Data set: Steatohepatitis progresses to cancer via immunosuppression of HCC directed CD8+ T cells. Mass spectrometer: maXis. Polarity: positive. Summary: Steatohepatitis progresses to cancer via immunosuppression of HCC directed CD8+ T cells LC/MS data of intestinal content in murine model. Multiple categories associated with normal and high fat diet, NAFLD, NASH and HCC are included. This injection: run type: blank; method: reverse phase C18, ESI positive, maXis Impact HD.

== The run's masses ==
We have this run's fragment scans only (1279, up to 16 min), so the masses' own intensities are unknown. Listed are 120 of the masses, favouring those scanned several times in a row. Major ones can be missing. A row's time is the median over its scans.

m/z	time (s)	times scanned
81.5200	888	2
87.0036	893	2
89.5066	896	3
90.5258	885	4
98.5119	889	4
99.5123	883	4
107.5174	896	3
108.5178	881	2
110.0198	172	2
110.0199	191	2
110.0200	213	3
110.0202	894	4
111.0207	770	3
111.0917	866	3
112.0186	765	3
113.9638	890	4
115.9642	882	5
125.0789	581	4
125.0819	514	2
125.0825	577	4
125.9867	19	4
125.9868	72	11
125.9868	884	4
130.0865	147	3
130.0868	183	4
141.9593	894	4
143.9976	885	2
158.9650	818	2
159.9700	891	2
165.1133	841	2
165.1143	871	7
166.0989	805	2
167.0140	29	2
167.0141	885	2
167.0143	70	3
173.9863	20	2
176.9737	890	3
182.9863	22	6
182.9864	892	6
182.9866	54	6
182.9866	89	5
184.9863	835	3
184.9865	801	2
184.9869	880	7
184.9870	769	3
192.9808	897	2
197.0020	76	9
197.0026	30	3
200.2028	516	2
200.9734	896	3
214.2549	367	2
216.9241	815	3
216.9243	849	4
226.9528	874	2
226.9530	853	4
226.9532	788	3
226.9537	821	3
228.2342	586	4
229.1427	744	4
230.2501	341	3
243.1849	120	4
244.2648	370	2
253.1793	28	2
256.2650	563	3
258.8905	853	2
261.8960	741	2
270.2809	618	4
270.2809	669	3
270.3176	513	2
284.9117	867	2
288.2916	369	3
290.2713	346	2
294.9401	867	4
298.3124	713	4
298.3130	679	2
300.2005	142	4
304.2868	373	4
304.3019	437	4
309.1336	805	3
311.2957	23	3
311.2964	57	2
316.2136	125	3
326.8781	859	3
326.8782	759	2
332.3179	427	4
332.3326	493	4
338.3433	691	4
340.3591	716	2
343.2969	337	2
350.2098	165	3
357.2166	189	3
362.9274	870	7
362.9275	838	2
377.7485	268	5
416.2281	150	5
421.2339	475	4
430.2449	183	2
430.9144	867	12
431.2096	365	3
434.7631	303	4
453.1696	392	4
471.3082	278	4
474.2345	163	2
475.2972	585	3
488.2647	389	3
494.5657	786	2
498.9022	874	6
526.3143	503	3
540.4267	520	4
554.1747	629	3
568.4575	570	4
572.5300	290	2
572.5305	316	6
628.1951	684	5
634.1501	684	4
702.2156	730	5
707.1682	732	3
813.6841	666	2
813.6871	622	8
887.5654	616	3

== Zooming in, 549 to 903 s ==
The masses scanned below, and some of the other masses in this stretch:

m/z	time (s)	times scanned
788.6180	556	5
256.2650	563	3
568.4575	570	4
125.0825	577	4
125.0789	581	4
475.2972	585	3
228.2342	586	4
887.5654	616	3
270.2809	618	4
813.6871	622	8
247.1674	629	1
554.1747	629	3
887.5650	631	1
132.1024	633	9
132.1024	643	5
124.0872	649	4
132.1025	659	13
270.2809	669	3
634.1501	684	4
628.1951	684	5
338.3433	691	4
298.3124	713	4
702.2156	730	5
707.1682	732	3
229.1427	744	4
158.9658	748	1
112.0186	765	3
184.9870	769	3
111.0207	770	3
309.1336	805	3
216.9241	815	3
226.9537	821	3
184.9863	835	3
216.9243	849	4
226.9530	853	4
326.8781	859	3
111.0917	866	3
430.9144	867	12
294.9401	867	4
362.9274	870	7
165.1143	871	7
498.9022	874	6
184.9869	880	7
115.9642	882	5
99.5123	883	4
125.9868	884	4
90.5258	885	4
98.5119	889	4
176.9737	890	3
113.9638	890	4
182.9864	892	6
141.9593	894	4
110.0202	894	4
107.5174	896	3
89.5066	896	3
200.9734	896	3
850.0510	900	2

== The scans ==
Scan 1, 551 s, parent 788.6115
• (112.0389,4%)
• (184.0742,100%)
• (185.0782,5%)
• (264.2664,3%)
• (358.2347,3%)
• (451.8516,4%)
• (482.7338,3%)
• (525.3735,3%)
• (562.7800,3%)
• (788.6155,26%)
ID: C44H87NO8P+; most likely C44H86NO8P as [M+H]+. No structure assigned. Likely class: Glycerophospholipids.

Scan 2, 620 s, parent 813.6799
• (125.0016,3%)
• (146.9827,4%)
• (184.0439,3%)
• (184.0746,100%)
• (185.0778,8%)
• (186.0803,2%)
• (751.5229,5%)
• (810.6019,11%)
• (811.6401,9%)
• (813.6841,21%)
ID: Likely the lipid SM 42:2;O2 (C47H93N2O6P, [M+H]+).
Assigned peaks:
  813.6841: C47H94N2O6P+ precursor
  146.9827: C4H4O4P+

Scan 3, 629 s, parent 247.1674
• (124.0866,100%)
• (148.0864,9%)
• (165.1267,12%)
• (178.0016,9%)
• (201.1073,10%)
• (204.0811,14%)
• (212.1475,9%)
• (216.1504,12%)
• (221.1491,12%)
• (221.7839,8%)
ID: Possibly a dimer of the ion at 124.0866. Formula candidates: C16H23O2+ 0.23.

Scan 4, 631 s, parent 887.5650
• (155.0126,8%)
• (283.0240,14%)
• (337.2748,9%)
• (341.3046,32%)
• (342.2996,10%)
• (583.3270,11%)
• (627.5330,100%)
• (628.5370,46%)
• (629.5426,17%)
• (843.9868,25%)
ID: Likely the lipid PI 38:4 (C47H83O13P, [M+H]+).
Assigned peaks:
  341.3046: C21H41O3+
  337.2748: C21H37O3+

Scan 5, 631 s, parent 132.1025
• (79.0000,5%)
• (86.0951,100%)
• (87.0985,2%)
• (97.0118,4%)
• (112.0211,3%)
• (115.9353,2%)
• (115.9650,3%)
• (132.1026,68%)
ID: Tentatively Leucine, CC(C)CC(N)C(=O)O or a related isomer (C6H13NO2, [M+H]+). Likely class: Carboxylic acids and derivatives. A better scan would help confirm this.
Assigned peaks:
  132.1026: C6H14NO2+ precursor
  86.0951: C5H12N+ (loss of CH2O2)

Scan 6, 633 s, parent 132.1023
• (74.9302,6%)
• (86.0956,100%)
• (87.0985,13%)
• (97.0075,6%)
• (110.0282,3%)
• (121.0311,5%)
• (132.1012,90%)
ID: Tentatively Leucine, CC(C)CC(N)C(=O)O or a related isomer (C6H13NO2, [M+H]+). Likely class: Carboxylic acids and derivatives. A better scan would help confirm this.
Assigned peaks:
  132.1012: C6H14NO2+ precursor
  86.0956: C5H12N+ (loss of CH2O2)

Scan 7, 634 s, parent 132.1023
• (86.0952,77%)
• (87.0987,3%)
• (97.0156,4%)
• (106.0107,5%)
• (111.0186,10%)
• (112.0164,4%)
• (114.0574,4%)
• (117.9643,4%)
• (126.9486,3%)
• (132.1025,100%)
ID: C6H14NO2+; most likely C6H13NO2 as [M+H]+. No structure assigned. Likely class: Carboxylic acids and derivatives. A better scan would help confirm this.
Possible structures for C6H13NO2 [M+H]+ (probability):
  Leucine, CC(C)CC(N)C(=O)O (0.45)
  Isoleucine, CCC(C)C(N)C(=O)O (0.09)
  something else (0.46)
Assigned peaks:
  132.1025: C6H14NO2+ precursor
  86.0952: C5H12N+ (loss of CH2O2)

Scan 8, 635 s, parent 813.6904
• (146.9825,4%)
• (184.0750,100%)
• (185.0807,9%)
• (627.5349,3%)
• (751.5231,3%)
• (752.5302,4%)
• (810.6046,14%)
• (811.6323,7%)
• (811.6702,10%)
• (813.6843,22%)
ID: C47H94N2O6P+; most likely C47H93N2O6P as [M+H]+. No structure assigned. A better scan would help confirm this.
Assigned peaks:
  813.6843: C47H94N2O6P+ precursor
  146.9825: C4H4O4P+

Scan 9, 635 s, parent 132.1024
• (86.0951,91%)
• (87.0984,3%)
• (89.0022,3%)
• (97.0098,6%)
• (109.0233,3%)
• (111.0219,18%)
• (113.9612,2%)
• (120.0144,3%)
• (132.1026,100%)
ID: Tentatively Leucine, CC(C)CC(N)C(=O)O or a related isomer (C6H13NO2, [M+H]+). A better scan would help confirm this.
Assigned peaks:
  132.1026: C6H14NO2+ precursor
  86.0951: C5H12N+ (loss of CH2O2)

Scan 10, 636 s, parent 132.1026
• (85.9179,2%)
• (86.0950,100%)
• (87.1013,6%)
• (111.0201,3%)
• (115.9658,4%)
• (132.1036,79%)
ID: Formula candidates: C6H14NO2+ 0.32.

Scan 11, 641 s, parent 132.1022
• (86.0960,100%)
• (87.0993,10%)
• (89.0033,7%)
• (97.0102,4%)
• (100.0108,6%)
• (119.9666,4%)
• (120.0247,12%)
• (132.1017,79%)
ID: Tentatively Leucine, CC(C)CC(N)C(=O)O or a related isomer (C6H13NO2, [M+H]+). Likely class: Carboxylic acids and derivatives. A better scan would help confirm this.
Assigned peaks:
  132.1017: C6H14NO2+ precursor
  86.0960: C5H12N+ (loss of CH2O2)

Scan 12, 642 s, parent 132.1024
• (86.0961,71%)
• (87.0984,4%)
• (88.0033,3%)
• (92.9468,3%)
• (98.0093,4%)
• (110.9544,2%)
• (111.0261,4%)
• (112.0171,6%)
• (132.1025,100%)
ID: C6H14NO2+; most likely C6H13NO2 as [M+H]+. No structure assigned. Likely class: Carboxylic acids and derivatives. A better scan would help confirm this.
Possible structures for C6H13NO2 [M+H]+ (probability):
  Leucine, CC(C)CC(N)C(=O)O (0.31)
  something else (0.69)
Assigned peaks:
  132.1025: C6H14NO2+ precursor
  86.0961: C5H12N+ (loss of CH2O2)

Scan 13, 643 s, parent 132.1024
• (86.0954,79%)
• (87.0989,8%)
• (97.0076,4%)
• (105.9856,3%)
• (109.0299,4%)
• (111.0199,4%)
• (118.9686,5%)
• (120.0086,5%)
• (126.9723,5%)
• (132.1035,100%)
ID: Small ions: 86.0954 C5H12N+. Formula candidates: C6H14NO2+ 0.25.

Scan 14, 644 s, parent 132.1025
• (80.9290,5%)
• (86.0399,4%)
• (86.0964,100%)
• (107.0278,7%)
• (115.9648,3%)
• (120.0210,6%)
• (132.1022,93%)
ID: Tentatively Leucine, CC(C)CC(N)C(=O)O or a related isomer (C6H13NO2, [M+H]+). Likely class: Carboxylic acids and derivatives.
Assigned peaks:
  132.1022: C6H14NO2+ precursor
  86.0964: C5H12N+ (loss of CH2O2)

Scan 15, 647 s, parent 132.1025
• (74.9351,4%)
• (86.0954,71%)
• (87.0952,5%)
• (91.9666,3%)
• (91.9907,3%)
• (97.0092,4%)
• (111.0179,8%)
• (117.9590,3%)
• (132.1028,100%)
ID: C6H14NO2+; most likely C6H13NO2 as [M+H]+. No structure assigned. Likely class: Carboxylic acids and derivatives. A better scan would help confirm this.
Possible structures for C6H13NO2 [M+H]+ (probability):
  Isoleucine, CCC(C)C(N)C(=O)O (0.27)
  Leucine, CC(C)CC(N)C(=O)O (0.05)
  something else (0.68)
Assigned peaks:
  132.1028: C6H14NO2+ precursor
  86.0954: C5H12N+ (loss of CH2O2)

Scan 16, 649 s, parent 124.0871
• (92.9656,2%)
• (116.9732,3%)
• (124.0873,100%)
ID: Ion formula probably C6H10N3+. A better scan would help confirm this.

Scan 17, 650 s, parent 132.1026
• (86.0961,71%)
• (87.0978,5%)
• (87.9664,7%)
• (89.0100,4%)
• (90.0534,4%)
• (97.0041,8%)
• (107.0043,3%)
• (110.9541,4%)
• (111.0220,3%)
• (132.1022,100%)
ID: C6H14NO2+; most likely C6H13NO2 as [M+H]+. No structure assigned. A better scan would help confirm this.
Possible structures for C6H13NO2 [M+H]+ (probability):
  Isoleucine, CCC(C)C(N)C(=O)O (0.23)
  Leucine, CC(C)CC(N)C(=O)O (0.04)
  something else (0.73)
Assigned peaks:
  132.1022: C6H14NO2+ precursor
  90.0534: C3H8NO2+ (loss of C3H6)
  86.0961: C5H12N+ (loss of CH2O2)

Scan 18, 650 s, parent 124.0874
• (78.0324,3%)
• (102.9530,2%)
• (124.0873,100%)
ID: C6H10N3+; most likely C6H9N3 as [M+H]+. No structure assigned. A better scan would help confirm this.
Possible structures for C6H9N3 [M+H]+ (probability):
  2-amino-4,6-dimethylpyrimidine, Cc1cc(C)nc(N)n1 (0.28)
  2,5-dimethylpyrimidin-4-amine, Cc1ncc(C)c(N)n1 (0.10)
  benzene-1,3,5-triamine, Nc1cc(N)cc(N)c1 (0.07)
  something else (0.55)
Assigned peaks:
  124.0873: C6H10N3+ precursor
  78.0324: C5H4N+ (loss of CH6N2)

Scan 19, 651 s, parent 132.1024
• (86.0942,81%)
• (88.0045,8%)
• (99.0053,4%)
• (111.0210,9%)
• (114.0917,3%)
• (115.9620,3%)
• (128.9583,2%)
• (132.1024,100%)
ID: Composition C6H14NO2+; not identified further. A better scan would help confirm this.

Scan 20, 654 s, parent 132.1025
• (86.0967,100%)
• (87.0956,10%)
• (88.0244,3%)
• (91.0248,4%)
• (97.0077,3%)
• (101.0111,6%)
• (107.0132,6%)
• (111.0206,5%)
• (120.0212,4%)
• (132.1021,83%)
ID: Tentatively Leucine, CC(C)CC(N)C(=O)O or a related isomer (C6H13NO2, [M+H]+). Likely class: Carboxylic acids and derivatives. A better scan would help confirm this.
Assigned peaks:
  132.1021: C6H14NO2+ precursor
  86.0967: C5H12N+ (loss of CH2O2)

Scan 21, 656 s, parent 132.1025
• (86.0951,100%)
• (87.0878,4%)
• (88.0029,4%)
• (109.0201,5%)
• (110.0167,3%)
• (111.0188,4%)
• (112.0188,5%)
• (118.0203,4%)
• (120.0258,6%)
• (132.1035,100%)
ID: Small ions: 86.0951 C5H12N+. Formula candidates: C6H14NO2+ 0.24.

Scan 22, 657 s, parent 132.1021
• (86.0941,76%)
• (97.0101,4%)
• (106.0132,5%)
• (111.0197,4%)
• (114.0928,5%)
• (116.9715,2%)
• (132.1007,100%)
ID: Composition C6H14NO2+; not identified further. A better scan would help confirm this.

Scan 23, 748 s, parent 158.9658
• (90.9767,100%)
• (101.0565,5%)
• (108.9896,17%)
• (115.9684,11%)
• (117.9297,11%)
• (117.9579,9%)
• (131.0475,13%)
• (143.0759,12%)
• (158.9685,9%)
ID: Likely salt cluster ion. A better scan would help confirm this.

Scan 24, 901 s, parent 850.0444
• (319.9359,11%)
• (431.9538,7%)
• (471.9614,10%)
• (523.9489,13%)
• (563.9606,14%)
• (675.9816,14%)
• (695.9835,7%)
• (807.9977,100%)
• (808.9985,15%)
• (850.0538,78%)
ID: Losses from the precursor: C3H6 to 807.9977.

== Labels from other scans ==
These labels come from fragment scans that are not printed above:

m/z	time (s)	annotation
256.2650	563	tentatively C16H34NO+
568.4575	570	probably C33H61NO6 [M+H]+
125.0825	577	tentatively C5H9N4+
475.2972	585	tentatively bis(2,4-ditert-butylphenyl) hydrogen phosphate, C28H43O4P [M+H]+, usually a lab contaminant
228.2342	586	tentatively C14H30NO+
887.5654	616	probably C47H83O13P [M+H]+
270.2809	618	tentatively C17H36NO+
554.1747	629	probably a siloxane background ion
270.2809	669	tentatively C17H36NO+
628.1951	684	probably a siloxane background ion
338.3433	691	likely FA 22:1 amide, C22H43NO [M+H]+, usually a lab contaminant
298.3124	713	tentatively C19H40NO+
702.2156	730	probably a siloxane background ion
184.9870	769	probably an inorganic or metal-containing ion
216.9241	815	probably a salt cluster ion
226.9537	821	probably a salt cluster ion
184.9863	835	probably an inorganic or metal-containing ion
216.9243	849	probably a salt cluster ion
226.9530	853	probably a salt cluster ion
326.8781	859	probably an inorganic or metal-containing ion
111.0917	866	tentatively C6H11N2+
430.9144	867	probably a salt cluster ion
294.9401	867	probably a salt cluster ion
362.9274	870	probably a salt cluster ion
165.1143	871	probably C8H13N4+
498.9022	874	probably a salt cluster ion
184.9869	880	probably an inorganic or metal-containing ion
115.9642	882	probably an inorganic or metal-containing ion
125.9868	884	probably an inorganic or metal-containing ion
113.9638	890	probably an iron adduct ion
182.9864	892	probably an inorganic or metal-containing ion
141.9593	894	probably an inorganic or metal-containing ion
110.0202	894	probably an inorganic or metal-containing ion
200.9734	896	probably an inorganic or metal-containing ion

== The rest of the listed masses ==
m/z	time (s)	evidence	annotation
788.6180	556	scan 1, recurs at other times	probably C44H86NO8P [M+H]+ (perhaps background, or a peak's tail)
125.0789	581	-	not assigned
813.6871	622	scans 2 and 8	likely SM 42:2;O2, C47H93N2O6P [M+H]+
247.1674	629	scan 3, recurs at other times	not assigned (perhaps background, or a peak's tail)
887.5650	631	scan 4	likely PI 38:4, C47H83O13P [M+H]+
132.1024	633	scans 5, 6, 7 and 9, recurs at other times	tentatively Leucine or an isomer, C6H13NO2 [M+H]+ (perhaps background, or a peak's tail)
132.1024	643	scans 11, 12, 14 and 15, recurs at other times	tentatively Leucine or an isomer, C6H13NO2 [M+H]+ (perhaps background, or a peak's tail)
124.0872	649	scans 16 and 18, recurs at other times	probably C6H9N3 [M+H]+ (perhaps background, or a peak's tail)
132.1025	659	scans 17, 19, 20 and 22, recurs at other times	tentatively Leucine or an isomer, C6H13NO2 [M+H]+ (perhaps background, or a peak's tail)
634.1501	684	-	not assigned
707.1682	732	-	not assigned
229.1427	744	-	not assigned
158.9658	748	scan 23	probably a salt cluster ion
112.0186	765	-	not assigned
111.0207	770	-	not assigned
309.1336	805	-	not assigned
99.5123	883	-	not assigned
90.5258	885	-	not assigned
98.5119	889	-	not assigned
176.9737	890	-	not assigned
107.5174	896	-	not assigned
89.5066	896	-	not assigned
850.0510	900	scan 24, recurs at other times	not assigned (perhaps background, or a peak's tail)